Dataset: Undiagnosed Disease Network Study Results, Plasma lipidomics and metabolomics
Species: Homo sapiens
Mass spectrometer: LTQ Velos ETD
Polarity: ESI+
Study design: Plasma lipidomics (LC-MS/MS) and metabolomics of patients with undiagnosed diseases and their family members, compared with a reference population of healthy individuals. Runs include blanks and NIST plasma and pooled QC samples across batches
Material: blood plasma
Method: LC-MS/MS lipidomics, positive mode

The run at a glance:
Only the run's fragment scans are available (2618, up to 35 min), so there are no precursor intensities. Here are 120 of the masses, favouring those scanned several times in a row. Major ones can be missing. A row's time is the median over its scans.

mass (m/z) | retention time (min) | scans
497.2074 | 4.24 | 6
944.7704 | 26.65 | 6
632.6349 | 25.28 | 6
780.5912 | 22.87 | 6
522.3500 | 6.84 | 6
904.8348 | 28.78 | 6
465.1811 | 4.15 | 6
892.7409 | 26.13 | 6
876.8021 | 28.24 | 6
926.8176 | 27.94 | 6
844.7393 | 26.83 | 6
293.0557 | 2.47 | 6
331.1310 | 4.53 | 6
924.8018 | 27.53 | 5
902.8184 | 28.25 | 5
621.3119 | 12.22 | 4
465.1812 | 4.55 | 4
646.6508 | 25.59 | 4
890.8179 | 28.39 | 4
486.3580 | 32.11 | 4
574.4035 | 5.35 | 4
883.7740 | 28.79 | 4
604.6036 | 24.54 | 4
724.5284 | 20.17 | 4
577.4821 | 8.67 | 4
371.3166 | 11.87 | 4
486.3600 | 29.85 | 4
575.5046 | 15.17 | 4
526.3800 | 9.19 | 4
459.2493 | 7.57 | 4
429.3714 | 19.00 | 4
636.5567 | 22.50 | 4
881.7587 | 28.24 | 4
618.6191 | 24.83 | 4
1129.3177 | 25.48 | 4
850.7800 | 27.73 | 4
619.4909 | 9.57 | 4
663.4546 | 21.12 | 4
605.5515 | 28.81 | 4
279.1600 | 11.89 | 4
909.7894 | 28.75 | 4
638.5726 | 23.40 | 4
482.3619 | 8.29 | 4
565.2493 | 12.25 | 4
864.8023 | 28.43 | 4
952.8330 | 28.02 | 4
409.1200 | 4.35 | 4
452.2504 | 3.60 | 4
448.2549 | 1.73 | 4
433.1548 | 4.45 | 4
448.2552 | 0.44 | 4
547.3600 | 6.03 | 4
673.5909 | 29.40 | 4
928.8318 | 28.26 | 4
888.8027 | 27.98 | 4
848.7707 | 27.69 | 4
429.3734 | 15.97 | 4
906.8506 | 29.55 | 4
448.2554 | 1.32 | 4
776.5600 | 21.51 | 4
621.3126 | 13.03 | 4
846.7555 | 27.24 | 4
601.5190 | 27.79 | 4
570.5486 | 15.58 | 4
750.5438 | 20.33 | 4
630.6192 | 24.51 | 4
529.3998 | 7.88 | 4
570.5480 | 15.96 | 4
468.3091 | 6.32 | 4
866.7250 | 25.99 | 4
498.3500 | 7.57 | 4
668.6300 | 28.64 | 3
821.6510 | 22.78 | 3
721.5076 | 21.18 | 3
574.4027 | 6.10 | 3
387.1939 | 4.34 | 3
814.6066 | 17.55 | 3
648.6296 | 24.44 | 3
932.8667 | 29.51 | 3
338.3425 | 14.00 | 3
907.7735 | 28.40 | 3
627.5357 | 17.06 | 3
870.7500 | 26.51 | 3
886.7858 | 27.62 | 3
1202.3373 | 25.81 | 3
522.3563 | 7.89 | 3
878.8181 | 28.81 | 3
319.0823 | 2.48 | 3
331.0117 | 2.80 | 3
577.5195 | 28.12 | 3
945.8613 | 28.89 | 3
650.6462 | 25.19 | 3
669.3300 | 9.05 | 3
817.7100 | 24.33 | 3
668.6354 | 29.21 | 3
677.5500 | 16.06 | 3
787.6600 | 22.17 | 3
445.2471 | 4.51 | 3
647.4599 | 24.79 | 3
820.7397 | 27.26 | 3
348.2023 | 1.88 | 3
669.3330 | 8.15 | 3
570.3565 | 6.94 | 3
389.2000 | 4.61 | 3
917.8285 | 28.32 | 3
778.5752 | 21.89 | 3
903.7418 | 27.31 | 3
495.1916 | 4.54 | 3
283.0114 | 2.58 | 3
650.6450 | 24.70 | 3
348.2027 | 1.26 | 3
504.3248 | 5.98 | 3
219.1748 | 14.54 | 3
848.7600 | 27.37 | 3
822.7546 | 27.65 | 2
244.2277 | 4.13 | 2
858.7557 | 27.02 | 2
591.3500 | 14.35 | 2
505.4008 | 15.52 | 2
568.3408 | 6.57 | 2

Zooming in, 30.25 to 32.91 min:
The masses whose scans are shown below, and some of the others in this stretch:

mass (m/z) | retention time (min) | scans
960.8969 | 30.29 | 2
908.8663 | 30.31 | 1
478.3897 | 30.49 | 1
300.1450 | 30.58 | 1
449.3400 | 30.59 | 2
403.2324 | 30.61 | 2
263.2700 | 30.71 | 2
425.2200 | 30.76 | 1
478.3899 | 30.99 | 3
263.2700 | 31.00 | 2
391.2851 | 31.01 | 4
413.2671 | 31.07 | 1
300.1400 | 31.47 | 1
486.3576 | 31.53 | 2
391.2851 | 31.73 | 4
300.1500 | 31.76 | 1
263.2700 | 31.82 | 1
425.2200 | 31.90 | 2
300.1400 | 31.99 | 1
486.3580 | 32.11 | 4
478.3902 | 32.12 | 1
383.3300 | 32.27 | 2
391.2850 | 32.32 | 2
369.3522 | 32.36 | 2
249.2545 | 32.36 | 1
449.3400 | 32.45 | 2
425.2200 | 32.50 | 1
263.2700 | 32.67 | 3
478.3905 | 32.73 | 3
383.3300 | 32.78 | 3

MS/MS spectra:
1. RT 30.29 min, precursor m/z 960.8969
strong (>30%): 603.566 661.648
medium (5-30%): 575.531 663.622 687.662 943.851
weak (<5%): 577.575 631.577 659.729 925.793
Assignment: Tentative composition C61H118NO6+.
Fragment ions:
661.648: C44H85O3+

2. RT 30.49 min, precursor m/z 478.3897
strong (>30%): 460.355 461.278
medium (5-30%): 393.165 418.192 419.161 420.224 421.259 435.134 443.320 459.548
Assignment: Tentative composition C29H52NO4+. A better scan would help confirm this.

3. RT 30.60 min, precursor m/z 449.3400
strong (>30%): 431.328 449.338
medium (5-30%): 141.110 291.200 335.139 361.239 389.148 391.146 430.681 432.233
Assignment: Tentative composition C26H45N2O4+. A better scan would help confirm this.

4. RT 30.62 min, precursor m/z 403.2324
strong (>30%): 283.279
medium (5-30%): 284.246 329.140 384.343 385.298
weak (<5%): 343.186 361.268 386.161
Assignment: Tentative composition C20H35O8+. A better scan would help confirm this. Much of the strong signal is not assigned to this ion.

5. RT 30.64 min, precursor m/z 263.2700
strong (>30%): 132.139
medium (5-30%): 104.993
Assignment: Tentative composition C14H35N2O2+. Confidence 0.74.
Fragment ions:
132.139: C7H18NO+

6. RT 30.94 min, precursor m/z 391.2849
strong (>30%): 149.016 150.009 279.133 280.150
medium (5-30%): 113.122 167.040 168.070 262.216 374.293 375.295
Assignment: The ion is C24H39O4+. A better scan would help confirm this. Much of the strong signal is not assigned to this ion.

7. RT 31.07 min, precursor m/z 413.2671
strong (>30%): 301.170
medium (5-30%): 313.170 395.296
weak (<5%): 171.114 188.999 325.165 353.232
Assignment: Tentative composition C24H38NaO4+. A better scan would help confirm this.

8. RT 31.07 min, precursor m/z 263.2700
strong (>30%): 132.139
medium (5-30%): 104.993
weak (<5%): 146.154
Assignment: Tentative composition C14H35N2O2+. Confidence 0.74.
Fragment ions:
132.139: C7H18NO+

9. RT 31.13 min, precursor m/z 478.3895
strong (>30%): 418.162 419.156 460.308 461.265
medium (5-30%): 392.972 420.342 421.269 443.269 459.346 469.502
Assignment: Tentative composition C29H52NO4+. A better scan would help confirm this.

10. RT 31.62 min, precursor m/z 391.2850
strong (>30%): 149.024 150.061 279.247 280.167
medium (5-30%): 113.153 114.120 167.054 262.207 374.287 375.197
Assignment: The ion is C24H39O4+.

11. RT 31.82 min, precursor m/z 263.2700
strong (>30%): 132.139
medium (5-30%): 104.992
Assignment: Tentative composition C14H35N2O2+. Confidence 0.74.
Fragment ions:
132.139: C7H18NO+

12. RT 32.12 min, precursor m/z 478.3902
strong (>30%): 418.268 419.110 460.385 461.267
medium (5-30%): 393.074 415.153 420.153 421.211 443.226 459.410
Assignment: Tentative composition C29H52NO4+.

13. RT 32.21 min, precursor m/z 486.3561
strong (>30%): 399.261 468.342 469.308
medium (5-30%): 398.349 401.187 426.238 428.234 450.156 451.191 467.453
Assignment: Tentative composition C30H48NO4+. A better scan would help confirm this.

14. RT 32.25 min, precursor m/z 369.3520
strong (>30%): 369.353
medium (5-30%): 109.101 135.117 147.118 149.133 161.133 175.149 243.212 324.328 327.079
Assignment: [M+H-H2O]+ of C27H46O; best candidate, uncertain: Cholesterol, CC(C)CCCC(C)C1CCC2C3CC=C4CC(O)CCC4(C)C3CCC12C. Confidence 0.59. Class: Steroids and steroid derivatives.
Ranked candidates for C27H46O [M+H-H2O]+:
0.59 Cholesterol, CC(C)CCCC(C)C1CCC2C3CC=C4CC(O)CCC4(C)C3CCC12C
0.41 not listed
Fragment ions:
109.101: C8H13+
135.117: C10H15+
147.118: C11H15+
149.133: C11H17+
161.133: C12H17+
175.149: C13H19+
243.212: C18H27+
369.353: C27H45+ (precursor)

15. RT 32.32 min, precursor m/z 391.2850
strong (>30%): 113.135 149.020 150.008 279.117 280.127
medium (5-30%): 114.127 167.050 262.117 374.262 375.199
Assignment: Tentative composition C24H39O4+. Much of the strong signal is not assigned to this ion.

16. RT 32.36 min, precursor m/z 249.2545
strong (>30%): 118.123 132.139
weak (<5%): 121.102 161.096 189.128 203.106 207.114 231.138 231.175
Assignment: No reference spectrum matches. No formula scored well. Fragments with one fitting formula: 132.139 C7H18NO+, 118.123 C6H16NO+.

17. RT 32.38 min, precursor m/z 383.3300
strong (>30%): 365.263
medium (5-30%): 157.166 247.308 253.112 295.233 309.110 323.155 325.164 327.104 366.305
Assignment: Tentative composition C27H43O+. A better scan would help confirm this.

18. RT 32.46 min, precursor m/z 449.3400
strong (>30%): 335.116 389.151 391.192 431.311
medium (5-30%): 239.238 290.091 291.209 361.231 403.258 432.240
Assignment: Tentative composition C26H45N2O4+. A better scan would help confirm this.

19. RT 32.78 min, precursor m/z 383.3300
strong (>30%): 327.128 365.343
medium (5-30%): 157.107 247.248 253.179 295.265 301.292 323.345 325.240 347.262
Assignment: Tentative composition C27H43O+. A better scan would help confirm this.

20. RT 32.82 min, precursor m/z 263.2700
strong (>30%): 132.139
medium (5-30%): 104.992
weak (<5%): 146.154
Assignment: Tentative composition C14H35N2O2+. Confidence 0.74.
Fragment ions:
132.139: C7H18NO+

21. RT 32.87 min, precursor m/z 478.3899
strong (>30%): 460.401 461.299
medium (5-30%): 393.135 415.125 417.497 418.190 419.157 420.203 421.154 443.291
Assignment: Tentative composition C29H52NO4+. A better scan would help confirm this.

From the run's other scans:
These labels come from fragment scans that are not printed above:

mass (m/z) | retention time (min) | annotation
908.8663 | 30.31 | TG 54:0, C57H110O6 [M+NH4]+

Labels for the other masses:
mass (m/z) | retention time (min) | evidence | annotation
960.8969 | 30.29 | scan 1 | tentatively C61H118NO6+
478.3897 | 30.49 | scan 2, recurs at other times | tentatively C29H52NO4+ (perhaps background, or a peak's tail)
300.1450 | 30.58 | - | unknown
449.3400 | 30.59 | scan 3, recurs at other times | tentatively C26H45N2O4+ (perhaps background, or a peak's tail)
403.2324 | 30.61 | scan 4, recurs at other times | tentatively C20H35O8+ (the spectrum may be mixed) (perhaps background, or a peak's tail)
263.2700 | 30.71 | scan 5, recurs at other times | tentatively C14H35N2O2+ (perhaps background, or a peak's tail)
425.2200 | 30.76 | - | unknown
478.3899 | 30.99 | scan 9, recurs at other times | tentatively C29H52NO4+ (perhaps background, or a peak's tail)
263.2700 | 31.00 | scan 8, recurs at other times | tentatively C14H35N2O2+ (perhaps background, or a peak's tail)
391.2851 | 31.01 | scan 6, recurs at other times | probably C24H39O4+ (the spectrum may be mixed) (perhaps background, or a peak's tail)
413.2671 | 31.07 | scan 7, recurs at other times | tentatively C24H38NaO4+ (perhaps background, or a peak's tail)
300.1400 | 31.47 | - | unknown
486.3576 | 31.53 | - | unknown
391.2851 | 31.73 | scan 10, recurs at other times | probably C24H39O4+ (perhaps background, or a peak's tail)
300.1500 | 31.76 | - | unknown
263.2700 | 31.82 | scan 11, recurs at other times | tentatively C14H35N2O2+ (perhaps background, or a peak's tail)
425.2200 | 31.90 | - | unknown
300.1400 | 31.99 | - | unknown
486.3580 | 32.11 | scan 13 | tentatively C30H48NO4+
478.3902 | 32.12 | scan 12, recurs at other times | tentatively C29H52NO4+ (perhaps background, or a peak's tail)
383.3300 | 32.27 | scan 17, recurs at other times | tentatively C27H43O+ (perhaps background, or a peak's tail)
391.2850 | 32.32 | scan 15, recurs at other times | tentatively C24H39O4+ (the spectrum may be mixed) (perhaps background, or a peak's tail)
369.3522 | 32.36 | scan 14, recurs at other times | tentatively Cholesterol, C27H46O [M+H-H2O]+ (perhaps background, or a peak's tail)
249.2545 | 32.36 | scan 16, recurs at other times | unknown (perhaps background, or a peak's tail)
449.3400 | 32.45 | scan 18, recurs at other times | tentatively C26H45N2O4+ (perhaps background, or a peak's tail)
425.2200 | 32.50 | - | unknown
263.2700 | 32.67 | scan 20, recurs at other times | tentatively C14H35N2O2+ (perhaps background, or a peak's tail)
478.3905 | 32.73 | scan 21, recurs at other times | tentatively C29H52NO4+ (perhaps background, or a peak's tail)
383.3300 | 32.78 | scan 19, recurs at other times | tentatively C27H43O+ (perhaps background, or a peak's tail)